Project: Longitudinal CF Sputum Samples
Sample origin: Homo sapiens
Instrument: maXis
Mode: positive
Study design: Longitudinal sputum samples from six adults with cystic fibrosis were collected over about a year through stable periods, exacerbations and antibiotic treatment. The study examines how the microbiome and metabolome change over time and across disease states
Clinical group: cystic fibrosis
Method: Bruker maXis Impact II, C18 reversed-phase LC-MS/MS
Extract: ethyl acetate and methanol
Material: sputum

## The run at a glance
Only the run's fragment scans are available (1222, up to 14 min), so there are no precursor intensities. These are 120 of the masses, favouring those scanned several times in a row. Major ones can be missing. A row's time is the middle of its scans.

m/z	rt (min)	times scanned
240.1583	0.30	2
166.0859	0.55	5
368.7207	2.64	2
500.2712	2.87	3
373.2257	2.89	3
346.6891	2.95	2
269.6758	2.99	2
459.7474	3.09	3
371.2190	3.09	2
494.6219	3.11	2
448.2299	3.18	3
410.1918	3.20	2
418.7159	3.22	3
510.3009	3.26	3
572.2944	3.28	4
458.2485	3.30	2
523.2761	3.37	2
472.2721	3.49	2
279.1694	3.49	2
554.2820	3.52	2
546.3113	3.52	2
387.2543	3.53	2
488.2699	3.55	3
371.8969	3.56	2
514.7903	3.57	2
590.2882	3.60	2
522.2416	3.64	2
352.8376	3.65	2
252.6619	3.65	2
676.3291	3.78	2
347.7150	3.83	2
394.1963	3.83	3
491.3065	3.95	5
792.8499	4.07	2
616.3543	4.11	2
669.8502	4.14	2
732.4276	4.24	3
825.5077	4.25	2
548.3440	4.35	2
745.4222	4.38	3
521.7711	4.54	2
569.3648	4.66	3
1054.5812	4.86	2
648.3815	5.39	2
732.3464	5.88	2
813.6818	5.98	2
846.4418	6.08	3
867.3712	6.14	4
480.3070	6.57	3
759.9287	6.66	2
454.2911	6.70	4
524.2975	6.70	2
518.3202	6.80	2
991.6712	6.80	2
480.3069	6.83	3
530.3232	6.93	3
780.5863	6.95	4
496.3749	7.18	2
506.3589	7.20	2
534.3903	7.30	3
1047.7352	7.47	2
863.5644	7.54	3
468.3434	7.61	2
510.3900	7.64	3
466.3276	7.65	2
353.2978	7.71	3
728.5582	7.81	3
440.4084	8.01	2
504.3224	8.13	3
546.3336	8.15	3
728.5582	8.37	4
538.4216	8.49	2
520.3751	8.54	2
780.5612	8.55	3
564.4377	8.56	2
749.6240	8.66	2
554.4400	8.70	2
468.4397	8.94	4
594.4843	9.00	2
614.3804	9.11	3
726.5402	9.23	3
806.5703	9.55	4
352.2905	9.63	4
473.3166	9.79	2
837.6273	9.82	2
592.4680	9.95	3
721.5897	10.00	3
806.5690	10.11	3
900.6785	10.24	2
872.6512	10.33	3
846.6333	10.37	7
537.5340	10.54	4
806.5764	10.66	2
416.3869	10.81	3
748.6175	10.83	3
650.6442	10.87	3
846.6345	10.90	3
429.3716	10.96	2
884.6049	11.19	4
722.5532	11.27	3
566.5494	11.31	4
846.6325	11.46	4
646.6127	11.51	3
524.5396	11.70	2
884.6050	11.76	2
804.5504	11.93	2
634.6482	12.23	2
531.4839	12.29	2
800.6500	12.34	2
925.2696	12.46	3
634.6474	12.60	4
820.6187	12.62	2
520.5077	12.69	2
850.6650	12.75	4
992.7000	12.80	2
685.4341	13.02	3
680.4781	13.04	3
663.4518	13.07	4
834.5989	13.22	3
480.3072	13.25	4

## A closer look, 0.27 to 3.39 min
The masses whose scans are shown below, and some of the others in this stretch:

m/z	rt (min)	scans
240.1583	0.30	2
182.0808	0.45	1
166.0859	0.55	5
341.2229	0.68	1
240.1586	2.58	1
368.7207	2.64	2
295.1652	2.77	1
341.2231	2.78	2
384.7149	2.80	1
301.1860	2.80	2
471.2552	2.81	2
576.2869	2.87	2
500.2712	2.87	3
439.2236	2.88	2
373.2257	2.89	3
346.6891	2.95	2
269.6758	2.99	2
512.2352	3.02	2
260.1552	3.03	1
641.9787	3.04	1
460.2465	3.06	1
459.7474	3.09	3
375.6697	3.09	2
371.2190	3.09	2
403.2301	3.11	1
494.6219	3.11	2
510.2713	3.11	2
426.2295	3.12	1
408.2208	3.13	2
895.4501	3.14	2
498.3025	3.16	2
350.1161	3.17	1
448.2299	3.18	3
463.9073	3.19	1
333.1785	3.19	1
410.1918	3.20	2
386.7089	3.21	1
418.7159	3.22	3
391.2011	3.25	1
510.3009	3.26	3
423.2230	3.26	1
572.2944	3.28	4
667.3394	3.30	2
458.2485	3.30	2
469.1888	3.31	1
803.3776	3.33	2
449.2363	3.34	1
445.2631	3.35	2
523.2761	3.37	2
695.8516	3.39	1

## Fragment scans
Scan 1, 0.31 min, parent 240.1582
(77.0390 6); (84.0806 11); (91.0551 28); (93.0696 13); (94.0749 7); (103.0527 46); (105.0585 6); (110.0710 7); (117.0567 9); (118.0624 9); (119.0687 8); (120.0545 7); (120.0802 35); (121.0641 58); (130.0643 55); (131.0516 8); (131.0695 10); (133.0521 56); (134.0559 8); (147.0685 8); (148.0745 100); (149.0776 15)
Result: Likely Salbutamol, CC(C)(C)NCC(O)c1ccc(O)c(CO)c1 (C13H21NO3, [M+H]+).

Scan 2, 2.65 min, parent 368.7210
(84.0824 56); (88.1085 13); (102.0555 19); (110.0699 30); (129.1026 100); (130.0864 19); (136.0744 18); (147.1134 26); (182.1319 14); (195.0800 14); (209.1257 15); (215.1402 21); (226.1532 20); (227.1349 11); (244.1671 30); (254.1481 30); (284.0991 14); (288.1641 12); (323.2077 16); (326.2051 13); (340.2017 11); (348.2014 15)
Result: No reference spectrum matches. No formula scored well. By mass alone: 130.0864 C6H12NO2+, 129.1026 C6H13N2O+, 102.0555 C4H8NO2+.

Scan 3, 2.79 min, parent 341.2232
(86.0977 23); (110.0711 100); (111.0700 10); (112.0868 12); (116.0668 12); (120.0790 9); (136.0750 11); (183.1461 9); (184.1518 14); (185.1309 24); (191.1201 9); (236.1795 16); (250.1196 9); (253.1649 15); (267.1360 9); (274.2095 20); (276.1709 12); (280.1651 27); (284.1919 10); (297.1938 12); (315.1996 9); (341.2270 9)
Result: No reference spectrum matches. No formula scored well.

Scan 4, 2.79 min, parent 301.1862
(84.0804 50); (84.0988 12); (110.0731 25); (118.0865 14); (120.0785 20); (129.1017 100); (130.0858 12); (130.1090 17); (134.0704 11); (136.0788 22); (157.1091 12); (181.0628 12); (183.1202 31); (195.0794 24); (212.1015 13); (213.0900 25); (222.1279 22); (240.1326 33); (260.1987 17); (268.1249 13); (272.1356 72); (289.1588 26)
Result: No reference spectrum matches. No formula scored well. By mass alone: 130.0858 C6H12NO2+, 118.0865 C5H12NO2+, 84.0804 C5H10N+.

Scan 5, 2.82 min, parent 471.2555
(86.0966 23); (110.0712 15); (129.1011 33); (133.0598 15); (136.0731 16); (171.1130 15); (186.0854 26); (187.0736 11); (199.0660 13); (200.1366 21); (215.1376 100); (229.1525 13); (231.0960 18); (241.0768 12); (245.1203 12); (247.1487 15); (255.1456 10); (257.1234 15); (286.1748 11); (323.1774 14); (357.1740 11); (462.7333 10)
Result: C20H35N6O7+; most likely C20H34N6O7 as [M+H]+. No structure assigned. This scan alone may not settle the call. Estimated probability 0.71.
Peak assignments: 357.1740 C15H25N4O6+; 286.1748 C13H24N3O4+; 257.1234 C10H17N4O4+; 241.0768 C5H13N4O7+; 231.0960 C9H15N2O5+; 215.1376 C10H19N2O3+; 187.0736 C10H9N3O+•; 171.1130 C8H15N2O2+; 133.0598 C4H9N2O3+; 129.1011 C6H13N2O+; 110.0712 C5H8N3+; 86.0966 C5H12N+

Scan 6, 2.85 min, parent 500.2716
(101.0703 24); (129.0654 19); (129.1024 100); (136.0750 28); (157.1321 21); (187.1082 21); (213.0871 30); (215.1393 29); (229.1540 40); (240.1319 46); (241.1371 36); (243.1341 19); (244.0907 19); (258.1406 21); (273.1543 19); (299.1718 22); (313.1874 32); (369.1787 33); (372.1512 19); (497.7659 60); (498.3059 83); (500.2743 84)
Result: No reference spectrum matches. No formula scored well. By mass alone: 129.1024 C6H13N2O+, 129.0654 C5H9N2O2+, 101.0703 C4H9N2O+.

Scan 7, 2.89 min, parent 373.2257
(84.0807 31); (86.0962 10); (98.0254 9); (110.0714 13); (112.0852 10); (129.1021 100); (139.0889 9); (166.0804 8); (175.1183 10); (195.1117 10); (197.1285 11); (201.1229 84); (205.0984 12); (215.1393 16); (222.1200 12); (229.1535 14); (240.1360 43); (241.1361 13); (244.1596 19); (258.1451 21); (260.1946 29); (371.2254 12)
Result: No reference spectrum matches. No formula scored well. By mass alone: 129.1021 C6H13N2O+, 86.0962 C5H12N+, 84.0807 C5H10N+.

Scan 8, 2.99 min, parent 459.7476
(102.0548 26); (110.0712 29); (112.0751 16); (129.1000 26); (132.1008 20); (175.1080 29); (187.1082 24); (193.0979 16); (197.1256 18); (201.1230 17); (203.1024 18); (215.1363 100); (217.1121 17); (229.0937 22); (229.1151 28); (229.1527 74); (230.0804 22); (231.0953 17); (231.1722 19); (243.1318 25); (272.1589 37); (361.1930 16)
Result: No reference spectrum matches. No formula scored well. By mass alone: 102.0548 C4H8NO2+.

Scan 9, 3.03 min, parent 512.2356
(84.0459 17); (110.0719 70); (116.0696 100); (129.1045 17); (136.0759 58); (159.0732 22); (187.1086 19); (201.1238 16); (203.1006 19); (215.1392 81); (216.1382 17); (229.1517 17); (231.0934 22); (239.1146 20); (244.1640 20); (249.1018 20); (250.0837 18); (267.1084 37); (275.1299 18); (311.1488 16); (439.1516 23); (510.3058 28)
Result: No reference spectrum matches. No formula scored well. By mass alone: 136.0759 C8H10NO+, 116.0696 C5H10NO2+.

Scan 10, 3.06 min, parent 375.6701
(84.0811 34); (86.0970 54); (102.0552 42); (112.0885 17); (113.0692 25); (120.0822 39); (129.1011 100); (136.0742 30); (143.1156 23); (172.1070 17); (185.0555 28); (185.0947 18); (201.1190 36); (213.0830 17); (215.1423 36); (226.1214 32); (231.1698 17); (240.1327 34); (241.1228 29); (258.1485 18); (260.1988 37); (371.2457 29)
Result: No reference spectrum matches. No formula scored well. By mass alone: 172.1070 C7H14N3O2+, 102.0552 C4H8NO2+, 84.0811 C5H10N+.

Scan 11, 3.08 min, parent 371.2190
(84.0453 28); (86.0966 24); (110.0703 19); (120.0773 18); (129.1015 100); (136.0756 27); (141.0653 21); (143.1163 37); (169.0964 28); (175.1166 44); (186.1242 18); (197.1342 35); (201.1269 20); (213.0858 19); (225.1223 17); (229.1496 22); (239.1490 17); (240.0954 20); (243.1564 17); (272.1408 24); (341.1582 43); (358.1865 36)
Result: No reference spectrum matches. No formula scored well. By mass alone: 141.0653 C6H9N2O2+, 136.0756 C8H10NO+, 110.0703 C5H8N3+, 86.0966 C5H12N+.

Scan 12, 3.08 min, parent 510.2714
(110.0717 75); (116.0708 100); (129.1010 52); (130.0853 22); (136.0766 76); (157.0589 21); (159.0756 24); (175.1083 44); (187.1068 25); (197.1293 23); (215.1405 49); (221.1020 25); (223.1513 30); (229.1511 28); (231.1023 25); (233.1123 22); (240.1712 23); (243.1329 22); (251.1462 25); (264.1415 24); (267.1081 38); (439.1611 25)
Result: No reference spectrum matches. No formula scored well. By mass alone: 159.0756 C6H11N2O3+, 116.0708 C5H10NO2+.

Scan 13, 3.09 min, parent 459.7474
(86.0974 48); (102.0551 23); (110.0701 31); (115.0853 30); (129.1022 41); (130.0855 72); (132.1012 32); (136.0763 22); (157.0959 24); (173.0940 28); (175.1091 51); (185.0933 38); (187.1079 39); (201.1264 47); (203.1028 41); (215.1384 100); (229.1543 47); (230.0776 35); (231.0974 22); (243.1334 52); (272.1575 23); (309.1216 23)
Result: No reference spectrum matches. No formula scored well. By mass alone: 129.1022 C6H13N2O+, 102.0551 C4H8NO2+.

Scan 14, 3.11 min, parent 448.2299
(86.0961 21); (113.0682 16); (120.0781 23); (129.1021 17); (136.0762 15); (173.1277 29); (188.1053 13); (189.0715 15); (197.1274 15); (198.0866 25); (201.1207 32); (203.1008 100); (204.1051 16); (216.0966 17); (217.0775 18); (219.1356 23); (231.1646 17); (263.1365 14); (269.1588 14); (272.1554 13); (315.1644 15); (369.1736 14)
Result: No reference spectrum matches. No formula scored well. By mass alone: 129.1021 C6H13N2O+, 86.0961 C5H12N+.

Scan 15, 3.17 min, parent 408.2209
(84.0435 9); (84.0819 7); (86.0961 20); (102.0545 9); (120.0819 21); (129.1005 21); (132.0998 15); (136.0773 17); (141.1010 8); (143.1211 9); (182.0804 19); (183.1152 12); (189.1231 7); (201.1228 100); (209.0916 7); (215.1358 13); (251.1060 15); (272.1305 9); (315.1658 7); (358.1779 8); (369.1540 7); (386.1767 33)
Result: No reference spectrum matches. No formula scored well. By mass alone: 102.0545 C4H8NO2+, 86.0961 C5H12N+, 84.0435 C4H6NO+.

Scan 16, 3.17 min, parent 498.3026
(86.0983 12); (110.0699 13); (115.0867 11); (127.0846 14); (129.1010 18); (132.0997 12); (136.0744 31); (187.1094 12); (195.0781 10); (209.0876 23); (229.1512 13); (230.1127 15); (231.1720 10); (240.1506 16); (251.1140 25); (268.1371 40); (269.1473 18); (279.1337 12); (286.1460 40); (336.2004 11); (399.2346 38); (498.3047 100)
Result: C22H40N7O6+; most likely C22H39N7O6 as [M+H]+. No structure assigned. This scan alone may not settle the call. Estimated probability 0.87.
Peak assignments: 498.3047 C22H40N7O6+ (precursor); 399.2346 C17H31N6O5+; 336.2004 C16H26N5O3+; 279.1337 C14H19N2O4+; 269.1473 C11H19N5O3+•; 251.1140 C11H15N4O3+; 240.1506 C17H20O+•; 231.1720 C14H21N3+•; 230.1127 C9H16N3O4+; 209.0876 C5H13N4O5+; 195.0781 C12H9N3+•; 187.1094 C11H13N3+•; 136.0744 C8H10NO+; 129.1010 C6H13N2O+; 115.0867 C5H11N2O+
Candidates for C22H39N7O6 [M+H]+, with the chance of each: CC(C)CC(NC(=O)C(CCCNC(=N)N)NC(=O)C1CCC(=O)N1)C(=O)NC(C(=O)O)C(C)C (in silico) (0.10); CCC(C)C(NC(=O)C(CCCNC(=N)N)NC(=O)C1CCC(=O)N1)C(=O)NC(C(=O)O)C(C)C (in silico) (0.04); none of these (0.86)

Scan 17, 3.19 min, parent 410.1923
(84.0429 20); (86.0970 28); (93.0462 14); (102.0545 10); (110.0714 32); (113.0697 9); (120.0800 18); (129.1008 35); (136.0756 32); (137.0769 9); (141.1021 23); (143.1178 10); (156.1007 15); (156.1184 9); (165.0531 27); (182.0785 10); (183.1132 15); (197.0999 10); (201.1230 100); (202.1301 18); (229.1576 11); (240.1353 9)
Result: Tentatively Leu-Asp-Tyr, CC(C)CC(N)C(=O)NC(CC(=O)O)C(=O)NC(Cc1ccc(O)cc1)C(=O)O or a related isomer (C19H27N3O7, [M+H]+). Estimated probability 0.51. Class: Polypeptides.
Peak assignments: 229.1576 C16H21O+; 201.1230 C9H17N2O3+; 183.1132 C9H15N2O2+; 165.0531 C7H7N3O2+•; 156.1007 C8H14NO2+; 143.1178 C7H15N2O+; 141.1021 C7H13N2O+; 136.0756 C8H10NO+; 120.0800 C8H10N+; 113.0697 C5H9N2O+; 110.0714 C5H8N3+; 102.0545 C4H8NO2+; 86.0970 C5H12N+

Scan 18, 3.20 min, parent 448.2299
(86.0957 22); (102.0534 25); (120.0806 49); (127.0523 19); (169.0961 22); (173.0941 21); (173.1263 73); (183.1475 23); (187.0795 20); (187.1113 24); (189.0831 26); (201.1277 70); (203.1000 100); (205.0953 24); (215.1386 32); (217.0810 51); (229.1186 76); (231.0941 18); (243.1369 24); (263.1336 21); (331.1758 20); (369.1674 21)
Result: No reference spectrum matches. No formula scored well. By mass alone: 120.0806 C8H10N+, 86.0957 C5H12N+.

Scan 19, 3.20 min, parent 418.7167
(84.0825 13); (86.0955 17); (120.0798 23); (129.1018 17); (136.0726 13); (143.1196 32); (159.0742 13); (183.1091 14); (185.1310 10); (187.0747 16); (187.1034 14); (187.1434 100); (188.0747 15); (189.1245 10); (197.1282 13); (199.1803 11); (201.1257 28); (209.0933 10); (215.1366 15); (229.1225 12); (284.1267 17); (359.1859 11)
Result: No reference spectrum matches. No formula scored well. By mass alone: 129.1018 C6H13N2O+, 120.0798 C8H10N+, 86.0955 C5H12N+.

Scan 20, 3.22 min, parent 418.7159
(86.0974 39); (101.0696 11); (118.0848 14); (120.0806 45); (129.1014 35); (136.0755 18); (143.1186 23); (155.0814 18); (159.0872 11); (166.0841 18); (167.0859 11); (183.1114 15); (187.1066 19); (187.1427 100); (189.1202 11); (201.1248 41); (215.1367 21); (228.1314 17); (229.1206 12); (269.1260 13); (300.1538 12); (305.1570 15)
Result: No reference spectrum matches. No formula scored well. By mass alone: 155.0814 C7H11N2O2+, 136.0755 C8H10NO+, 120.0806 C8H10N+.

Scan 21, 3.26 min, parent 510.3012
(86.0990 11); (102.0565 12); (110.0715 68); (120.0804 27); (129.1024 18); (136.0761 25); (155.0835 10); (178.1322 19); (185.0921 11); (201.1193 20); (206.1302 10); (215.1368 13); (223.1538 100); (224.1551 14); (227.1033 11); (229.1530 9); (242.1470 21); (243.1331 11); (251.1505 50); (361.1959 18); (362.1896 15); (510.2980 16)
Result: C23H40N7O6+; most likely C23H39N7O6 as [M+H]+. No structure assigned. Estimated probability 0.84.
Peak assignments: 510.2980 C23H40N7O6+ (precursor); 362.1896 C13H26N6O6+•; 361.1959 C17H25N6O3+; 251.1505 C12H19N4O2+; 243.1331 C11H19N2O4+; 242.1470 C9H18N6O2+•; 227.1033 C11H11N6+; 206.1302 C13H18O2+•; 185.0921 C8H13N2O3+; 136.0761 C8H10NO+; 129.1024 C6H13N2O+; 120.0804 C8H10N+; 110.0715 C5H8N3+

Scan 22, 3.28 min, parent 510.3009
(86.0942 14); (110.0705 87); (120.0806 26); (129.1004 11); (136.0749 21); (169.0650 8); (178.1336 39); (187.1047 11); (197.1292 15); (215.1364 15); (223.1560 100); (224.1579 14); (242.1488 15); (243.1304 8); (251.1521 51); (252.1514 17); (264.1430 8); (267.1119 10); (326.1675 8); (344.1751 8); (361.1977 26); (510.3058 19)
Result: C23H40N7O6+; most likely C23H39N7O6 as [M+H]+. No structure assigned. Estimated probability 0.84.
Peak assignments: 510.3058 C23H40N7O6+ (precursor); 361.1977 C17H25N6O3+; 267.1119 C16H15N2O2+; 264.1430 C11H22NO6+; 243.1304 C6H19N4O6+; 242.1488 C11H20N3O3+; 223.1560 C13H21NO2+•; 178.1336 C10H16N3+; 169.0650 C12H9O+; 136.0749 C8H10NO+; 120.0806 C8H10N+; 110.0705 C5H8N3+

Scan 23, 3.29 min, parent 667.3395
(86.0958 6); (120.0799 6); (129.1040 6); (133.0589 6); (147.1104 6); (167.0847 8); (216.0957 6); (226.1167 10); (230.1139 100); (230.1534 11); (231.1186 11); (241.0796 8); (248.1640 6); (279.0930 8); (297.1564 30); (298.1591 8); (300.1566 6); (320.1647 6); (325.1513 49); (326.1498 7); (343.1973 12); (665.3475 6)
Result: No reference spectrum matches. No formula scored well. By mass alone: 120.0799 C8H10N+, 86.0958 C5H12N+.

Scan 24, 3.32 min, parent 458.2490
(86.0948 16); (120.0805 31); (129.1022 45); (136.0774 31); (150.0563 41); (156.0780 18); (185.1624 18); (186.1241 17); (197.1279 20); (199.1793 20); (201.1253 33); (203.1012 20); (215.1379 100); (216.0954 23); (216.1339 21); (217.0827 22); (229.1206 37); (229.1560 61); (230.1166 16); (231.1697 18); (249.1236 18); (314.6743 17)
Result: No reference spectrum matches. No formula scored well. By mass alone: 129.1022 C6H13N2O+, 120.0805 C8H10N+.

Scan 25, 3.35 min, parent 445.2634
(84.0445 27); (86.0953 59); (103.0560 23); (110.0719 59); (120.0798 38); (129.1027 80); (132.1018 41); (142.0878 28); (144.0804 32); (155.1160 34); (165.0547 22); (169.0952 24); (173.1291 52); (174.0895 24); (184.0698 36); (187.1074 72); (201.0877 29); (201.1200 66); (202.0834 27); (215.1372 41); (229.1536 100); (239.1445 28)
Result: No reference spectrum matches. No formula scored well. By mass alone: 144.0804 C10H10N+, 132.1018 C6H14NO2+, 120.0798 C8H10N+, 84.0445 C4H6NO+.

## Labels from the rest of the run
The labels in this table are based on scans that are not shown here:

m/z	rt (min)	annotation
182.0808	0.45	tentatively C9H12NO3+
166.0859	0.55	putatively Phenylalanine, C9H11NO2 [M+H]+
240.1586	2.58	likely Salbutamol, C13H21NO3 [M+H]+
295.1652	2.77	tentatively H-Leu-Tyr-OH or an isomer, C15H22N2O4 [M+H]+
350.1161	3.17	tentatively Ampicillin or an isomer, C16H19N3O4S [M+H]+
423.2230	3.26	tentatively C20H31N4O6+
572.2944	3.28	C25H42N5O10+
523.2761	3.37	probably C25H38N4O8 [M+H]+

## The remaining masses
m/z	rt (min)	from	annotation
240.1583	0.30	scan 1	likely Salbutamol, C13H21NO3 [M+H]+
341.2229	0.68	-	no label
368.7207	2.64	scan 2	no label
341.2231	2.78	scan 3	no label
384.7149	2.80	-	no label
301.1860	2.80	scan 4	no label
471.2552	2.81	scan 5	probably C20H34N6O7 [M+H]+
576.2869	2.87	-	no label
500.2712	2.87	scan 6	no label
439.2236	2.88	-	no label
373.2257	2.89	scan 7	no label
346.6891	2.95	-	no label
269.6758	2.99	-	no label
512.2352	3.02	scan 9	no label
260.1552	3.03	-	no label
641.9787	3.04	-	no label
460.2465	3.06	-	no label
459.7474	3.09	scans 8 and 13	no label
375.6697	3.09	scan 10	no label
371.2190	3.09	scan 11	no label
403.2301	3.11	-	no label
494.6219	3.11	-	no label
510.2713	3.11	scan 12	no label
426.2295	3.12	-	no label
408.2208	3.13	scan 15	no label
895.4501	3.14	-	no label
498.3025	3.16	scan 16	probably C22H39N7O6 [M+H]+
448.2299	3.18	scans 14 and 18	no label
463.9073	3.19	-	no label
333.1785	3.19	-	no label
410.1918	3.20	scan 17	tentatively Leu-Asp-Tyr or an isomer, C19H27N3O7 [M+H]+
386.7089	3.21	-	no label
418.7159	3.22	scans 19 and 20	no label
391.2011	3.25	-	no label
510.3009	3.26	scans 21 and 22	probably C23H39N7O6 [M+H]+
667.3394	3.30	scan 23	no label
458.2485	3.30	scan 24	no label
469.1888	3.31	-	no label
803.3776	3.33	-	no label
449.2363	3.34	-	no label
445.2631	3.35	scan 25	no label
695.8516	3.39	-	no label